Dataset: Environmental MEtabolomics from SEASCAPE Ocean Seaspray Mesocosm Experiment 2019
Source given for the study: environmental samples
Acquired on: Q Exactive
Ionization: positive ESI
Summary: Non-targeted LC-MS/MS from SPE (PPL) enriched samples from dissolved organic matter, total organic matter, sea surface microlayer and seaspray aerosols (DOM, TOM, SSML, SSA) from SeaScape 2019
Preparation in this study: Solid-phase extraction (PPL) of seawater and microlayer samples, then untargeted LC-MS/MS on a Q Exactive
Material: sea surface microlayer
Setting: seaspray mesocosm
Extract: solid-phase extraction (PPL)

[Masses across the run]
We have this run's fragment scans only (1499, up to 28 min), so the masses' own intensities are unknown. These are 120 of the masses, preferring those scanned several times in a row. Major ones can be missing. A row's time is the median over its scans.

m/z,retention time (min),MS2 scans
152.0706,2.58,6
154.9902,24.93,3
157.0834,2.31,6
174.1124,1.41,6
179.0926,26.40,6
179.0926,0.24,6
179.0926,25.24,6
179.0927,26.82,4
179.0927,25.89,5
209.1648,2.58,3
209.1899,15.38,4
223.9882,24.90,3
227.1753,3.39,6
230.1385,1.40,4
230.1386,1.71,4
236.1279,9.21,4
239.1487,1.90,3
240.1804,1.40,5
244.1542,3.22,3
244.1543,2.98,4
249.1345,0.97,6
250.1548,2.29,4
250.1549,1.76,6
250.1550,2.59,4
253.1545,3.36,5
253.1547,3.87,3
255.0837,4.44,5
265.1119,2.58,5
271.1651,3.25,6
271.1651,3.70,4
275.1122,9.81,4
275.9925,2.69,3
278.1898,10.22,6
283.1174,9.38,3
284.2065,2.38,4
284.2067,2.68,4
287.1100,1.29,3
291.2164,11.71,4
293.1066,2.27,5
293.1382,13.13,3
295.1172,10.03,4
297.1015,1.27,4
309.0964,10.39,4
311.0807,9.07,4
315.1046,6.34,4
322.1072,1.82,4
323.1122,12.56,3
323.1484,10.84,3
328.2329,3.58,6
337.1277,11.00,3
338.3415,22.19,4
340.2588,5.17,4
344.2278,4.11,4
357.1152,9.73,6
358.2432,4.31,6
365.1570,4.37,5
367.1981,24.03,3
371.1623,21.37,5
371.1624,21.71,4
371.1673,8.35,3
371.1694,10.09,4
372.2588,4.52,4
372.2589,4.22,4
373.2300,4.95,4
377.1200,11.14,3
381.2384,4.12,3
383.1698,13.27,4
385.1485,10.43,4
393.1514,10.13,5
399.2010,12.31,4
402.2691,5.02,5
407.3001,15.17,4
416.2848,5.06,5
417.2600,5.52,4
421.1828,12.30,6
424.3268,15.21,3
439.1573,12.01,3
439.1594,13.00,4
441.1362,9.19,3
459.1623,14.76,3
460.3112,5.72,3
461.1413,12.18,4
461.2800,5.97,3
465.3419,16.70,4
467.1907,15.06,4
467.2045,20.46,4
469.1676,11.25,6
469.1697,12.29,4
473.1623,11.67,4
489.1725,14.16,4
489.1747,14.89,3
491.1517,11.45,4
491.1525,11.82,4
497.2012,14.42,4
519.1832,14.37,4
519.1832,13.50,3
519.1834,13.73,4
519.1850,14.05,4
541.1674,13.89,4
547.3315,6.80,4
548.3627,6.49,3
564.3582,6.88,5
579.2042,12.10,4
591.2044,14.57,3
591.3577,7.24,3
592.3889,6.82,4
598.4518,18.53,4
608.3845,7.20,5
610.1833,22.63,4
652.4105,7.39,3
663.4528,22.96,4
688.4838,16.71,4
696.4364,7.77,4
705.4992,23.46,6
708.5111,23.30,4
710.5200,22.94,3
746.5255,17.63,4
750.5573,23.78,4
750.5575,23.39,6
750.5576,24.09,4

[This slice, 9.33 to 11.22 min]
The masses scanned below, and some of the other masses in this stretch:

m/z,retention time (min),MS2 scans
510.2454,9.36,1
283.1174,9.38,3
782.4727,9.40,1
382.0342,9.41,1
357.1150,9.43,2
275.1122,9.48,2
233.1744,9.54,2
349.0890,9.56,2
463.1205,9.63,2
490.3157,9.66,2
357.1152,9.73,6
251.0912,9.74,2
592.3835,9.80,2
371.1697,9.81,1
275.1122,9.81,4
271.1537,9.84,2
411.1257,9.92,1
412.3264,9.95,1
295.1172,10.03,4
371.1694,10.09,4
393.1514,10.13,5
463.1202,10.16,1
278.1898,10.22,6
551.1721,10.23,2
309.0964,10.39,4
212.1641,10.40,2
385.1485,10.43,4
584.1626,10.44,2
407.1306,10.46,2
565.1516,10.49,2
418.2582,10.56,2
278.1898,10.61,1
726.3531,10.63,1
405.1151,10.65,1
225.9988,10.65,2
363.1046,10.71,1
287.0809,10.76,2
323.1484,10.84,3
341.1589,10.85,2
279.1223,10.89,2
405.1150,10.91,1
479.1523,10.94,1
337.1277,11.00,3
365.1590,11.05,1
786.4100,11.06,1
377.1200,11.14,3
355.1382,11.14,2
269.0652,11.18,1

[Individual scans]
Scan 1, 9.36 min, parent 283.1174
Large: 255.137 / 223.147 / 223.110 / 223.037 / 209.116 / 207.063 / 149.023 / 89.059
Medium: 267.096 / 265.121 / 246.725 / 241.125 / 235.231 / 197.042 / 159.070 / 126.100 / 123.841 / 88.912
Precursor loses C2H2O3 to 209.116. Fragments: 209.116 C12H17O3+, 149.023 C8H5O3+, 89.059 C4H9O2+. C14H19O6+; most likely C14H18O6 as [M+H]+. No structure assigned.

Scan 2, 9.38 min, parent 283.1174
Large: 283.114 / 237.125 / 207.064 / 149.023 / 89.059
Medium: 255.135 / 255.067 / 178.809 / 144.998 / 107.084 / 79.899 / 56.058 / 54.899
Assigned product ions: 207.064 C11H11O4+, 149.023 C8H5O3+, 89.059 C4H9O2+. C14H19O6+; most likely C14H18O6 as [M+H]+. No structure assigned.
Chance of each structure for C14H18O6 [M+H]+: bis(3-hydroxypropyl) benzene-1,4-dicarboxylate, O=C(OCCCO)c1ccc(C(=O)OCCCO)cc1: 12%; bis(1-hydroxypropan-2-yl) benzene-1,2-dicarboxylate, CC(CO)OC(=O)c1ccccc1C(=O)OC(C)CO: 3%; none of these: 85%

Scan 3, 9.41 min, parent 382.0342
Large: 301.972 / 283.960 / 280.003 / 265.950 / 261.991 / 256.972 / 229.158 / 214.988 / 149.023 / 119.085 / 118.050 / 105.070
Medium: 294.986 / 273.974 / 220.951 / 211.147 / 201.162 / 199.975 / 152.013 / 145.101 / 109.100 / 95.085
Fragments with one fitting formula: 145.101 C11H13+, 119.085 C9H11+, 118.050 C4H8NO3+, 105.070 C8H9+.

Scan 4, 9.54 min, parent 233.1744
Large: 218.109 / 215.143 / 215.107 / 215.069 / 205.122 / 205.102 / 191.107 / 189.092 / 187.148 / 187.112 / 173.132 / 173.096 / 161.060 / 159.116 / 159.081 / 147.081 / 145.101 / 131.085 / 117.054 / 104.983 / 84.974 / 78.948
Fragments with one fitting formula: 117.054 C5H9O3+.

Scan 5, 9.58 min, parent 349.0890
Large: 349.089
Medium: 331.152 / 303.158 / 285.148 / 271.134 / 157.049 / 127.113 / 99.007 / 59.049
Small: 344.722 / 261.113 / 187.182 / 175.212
Tentative composition C15H18NaO8+. A better scan would help confirm this.

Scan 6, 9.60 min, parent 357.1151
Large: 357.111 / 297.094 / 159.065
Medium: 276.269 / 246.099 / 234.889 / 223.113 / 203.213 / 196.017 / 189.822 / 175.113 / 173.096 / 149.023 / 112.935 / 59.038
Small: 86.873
Precursor loses C2H4O2 to 297.094. Tentative composition C14H22NaO9+.
Chance of each structure for C14H22O9 [M+Na]+: [2-acetyloxy-3-(2,3-diacetyloxypropoxy)propyl] acetate, CC(=O)OCC(COCC(COC(C)=O)OC(C)=O)OC(C)=O: 9%; CC(=O)OCC(COC(C)=O)OC(COC(C)=O)COC(C)=O: 4%; CC(=O)OCC(COC(C)=O)OCC(COC(C)=O)OC(C)=O: 4%; none of these: 83%

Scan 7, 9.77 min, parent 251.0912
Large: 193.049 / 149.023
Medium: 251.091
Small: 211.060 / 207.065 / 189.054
Fragment formulas: 193.049 C10H9O4+, 189.054 C11H9O3+, 149.023 C8H5O3+. Ion formula C13H15O5+; adduct and structure open.

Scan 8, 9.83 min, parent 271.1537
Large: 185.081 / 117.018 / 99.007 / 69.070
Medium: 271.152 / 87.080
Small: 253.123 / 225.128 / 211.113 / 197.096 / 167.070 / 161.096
Peaks explained: 185.081 C9H13O4+, 99.007 C4H3O3+, 69.070 C5H9+. Tentative composition C14H23O5+.

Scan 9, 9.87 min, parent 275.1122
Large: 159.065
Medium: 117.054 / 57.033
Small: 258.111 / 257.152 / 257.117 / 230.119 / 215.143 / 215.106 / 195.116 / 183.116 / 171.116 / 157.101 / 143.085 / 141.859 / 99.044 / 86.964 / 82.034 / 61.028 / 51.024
Tentative composition C12H19O7+. May be an in-source fragment.

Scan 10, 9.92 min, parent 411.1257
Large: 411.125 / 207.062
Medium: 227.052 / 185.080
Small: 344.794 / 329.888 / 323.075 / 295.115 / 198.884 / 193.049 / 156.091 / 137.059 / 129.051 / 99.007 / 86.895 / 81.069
Fragments: 227.052 C8H12NaO6+, 207.062 C9H12NaO4+, 185.080 C9H13O4+. C17H24NaO10+; most likely C17H24O10 as [M+Na]+. No structure assigned.

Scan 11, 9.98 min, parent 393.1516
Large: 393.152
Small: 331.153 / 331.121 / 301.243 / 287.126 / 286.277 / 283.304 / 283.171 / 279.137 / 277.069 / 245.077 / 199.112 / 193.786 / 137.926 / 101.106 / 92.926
Ion formula C18H26NaO8+; adduct and structure open. A better scan would help confirm this.

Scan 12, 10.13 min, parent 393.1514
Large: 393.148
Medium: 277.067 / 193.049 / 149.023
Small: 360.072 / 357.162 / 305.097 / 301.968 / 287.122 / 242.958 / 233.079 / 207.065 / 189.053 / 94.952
No confident match or formula.

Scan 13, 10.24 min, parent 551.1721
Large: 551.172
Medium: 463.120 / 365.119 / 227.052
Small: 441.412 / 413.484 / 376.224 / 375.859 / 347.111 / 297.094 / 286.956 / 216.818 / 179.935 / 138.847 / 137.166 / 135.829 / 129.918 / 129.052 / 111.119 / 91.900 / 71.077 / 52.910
C24H32NaO13+; most likely C24H32O13 as [M+Na]+. No structure assigned.

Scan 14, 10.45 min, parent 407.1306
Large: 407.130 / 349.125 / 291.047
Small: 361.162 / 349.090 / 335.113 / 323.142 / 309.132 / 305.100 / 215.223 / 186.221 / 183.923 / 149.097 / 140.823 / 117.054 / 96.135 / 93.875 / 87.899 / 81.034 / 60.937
Assigned product ions: 349.125 C16H22NaO7+, 335.113 C17H19O7+, 291.047 C12H12NaO7+. C18H24NaO9+; most likely C18H24O9 as [M+Na]+. No structure assigned.

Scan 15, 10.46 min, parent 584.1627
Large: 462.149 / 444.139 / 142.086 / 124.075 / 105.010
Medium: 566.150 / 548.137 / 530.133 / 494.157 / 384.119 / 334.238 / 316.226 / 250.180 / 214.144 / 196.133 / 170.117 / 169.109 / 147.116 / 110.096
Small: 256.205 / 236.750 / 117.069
Fragments with one fitting formula: 170.117 C9H16NO2+, 147.116 C11H15+, 142.086 C7H12NO2+, 124.075 C7H10NO+, 110.096 C7H12N+.

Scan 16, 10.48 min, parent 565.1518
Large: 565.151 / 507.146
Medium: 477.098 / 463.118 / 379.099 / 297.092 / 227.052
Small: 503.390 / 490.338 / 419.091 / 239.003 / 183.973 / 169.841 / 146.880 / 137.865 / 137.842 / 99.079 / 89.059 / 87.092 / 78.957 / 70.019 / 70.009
Tentative composition C24H30NaO14+. A better scan would help confirm this.

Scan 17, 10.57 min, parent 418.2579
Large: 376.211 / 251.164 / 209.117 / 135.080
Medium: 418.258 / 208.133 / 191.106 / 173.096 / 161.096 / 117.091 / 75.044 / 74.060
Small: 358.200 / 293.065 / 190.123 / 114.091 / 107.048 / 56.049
Fragment formulas: 376.211 C21H30NO5+, 251.164 C15H23O3+, 209.117 C12H17O3+, 173.096 C12H13O+, 135.080 C9H11O+, 74.060 C3H8NO+. Ion formula C24H36NO5+; adduct and structure open.

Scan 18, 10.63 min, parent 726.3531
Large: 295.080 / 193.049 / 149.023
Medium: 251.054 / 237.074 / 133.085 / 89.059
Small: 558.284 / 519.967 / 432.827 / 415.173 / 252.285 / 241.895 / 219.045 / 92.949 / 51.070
Fragments with one fitting formula: 133.085 C6H13O3+, 89.059 C4H9O2+.

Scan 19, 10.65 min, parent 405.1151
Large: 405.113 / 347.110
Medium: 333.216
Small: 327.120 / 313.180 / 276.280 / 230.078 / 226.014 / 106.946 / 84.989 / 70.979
Assigned product ions: 347.110 C16H20NaO7+, 327.120 C17H20NaO5+, 84.989 CH2NaO3+. Tentative composition C18H22NaO9+.

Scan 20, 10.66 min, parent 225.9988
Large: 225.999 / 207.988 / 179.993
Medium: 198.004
Precursor loses H2O to 207.988, CH2O2 to 179.993. Fragment formulas: 207.988 C9H6NOS2+, 179.993 C8H6NS2+. [M+H]+ of C9H7NO2S2, probably 2-(1,3-benzothiazol-2-ylsulfanyl)acetic acid, O=C(O)CSc1nc2ccccc2s1.
Chance of each structure for C9H7NO2S2 [M+H]+: 2-(1,3-benzothiazol-2-ylsulfanyl)acetic acid, O=C(O)CSc1nc2ccccc2s1: 79%; none of these: 21%

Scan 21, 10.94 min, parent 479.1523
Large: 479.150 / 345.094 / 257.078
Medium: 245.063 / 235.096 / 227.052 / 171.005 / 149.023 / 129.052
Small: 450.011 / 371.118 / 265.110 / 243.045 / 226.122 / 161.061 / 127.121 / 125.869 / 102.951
Fragments: 345.094 C16H18NaO7+, 257.078 C13H14NaO4+, 235.096 C13H15O4+. C21H28NaO11+; most likely C21H28O11 as [M+Na]+. No structure assigned.

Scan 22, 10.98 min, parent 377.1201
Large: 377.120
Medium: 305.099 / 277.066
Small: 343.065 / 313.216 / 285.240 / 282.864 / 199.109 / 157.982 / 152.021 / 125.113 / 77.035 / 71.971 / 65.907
Tentative composition C17H22NaO8+. A better scan would help confirm this.

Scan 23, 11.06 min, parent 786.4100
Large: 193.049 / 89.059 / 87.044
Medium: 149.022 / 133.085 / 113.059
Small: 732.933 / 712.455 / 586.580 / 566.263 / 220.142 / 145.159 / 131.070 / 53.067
Assigned ions: 193.049 C10H9O4+, 87.044 C4H7O2+. Tentative composition C35H64NO18+.

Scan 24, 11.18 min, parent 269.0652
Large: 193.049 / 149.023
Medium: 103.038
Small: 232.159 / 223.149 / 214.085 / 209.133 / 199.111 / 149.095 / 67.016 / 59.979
Fragments: 193.049 C10H9O4+, 149.023 C8H5O3+, 103.038 C4H7O3+. C12H13O7+; most likely C12H12O7 as [M+H]+. No structure assigned.

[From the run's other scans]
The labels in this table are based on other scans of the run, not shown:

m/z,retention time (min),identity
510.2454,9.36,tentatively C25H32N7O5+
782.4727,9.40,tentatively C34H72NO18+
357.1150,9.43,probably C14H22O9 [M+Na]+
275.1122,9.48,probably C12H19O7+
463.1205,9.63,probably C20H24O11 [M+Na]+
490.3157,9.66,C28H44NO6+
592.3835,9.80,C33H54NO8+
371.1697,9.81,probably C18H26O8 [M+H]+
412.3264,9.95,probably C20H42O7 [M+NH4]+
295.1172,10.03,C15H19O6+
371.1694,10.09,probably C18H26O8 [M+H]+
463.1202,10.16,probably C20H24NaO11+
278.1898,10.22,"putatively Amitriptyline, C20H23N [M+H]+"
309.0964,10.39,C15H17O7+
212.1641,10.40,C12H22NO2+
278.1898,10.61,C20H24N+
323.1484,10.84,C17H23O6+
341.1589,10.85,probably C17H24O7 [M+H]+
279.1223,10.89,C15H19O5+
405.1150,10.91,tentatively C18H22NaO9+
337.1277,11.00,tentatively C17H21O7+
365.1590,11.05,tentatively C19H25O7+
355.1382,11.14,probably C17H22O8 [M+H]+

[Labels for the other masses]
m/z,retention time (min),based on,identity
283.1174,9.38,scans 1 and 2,probably C14H18O6 [M+H]+
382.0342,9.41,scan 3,unknown
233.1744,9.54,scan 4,unknown
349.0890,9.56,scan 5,tentatively C15H18NaO8+
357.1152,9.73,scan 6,tentatively C14H22NaO9+
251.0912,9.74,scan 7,C13H15O5+
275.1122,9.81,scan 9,tentatively C12H19O7+
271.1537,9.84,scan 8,tentatively C14H23O5+
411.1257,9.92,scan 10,probably C17H24O10 [M+Na]+
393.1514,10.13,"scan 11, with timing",probably [M+Na]+ of the molecule that gives 371.1694 (C18H26O8)
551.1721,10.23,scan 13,probably C24H32O13 [M+Na]+
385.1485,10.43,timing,probably [M+H]+ of the molecule that gives 407.1306 (C18H24O9)
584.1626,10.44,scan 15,unknown
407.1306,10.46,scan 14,probably C18H24O9 [M+Na]+
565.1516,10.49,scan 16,tentatively C24H30NaO14+
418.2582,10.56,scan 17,C24H36NO5+
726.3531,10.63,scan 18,unknown
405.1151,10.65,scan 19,tentatively C18H22NaO9+
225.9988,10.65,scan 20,"likely 2-(1,3-benzothiazol-2-ylsulfanyl)acetic acid, C9H7NO2S2 [M+H]+, usually a lab contaminant"
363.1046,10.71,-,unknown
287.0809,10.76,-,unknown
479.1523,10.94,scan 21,probably C21H28O11 [M+Na]+
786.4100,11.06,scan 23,tentatively C35H64NO18+
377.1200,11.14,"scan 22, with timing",probably [M+Na]+ of the molecule that gives 355.1382 (C17H22O8)
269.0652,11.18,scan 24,probably C12H12O7 [M+H]+

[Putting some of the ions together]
- At 10.09 min, 2 masses probably come from one molecule, C18H26O8: 371.1694 [M+H]+ and 393.1514 [M+Na]+.
- At 10.46 min, 2 masses probably come from one molecule, C18H24O9: 407.1306 [M+Na]+ and 385.1485 [M+H]+.
- At 11.14 min, 2 masses probably come from one molecule, C17H22O8: 355.1382 [M+H]+ and 377.1200 [M+Na]+.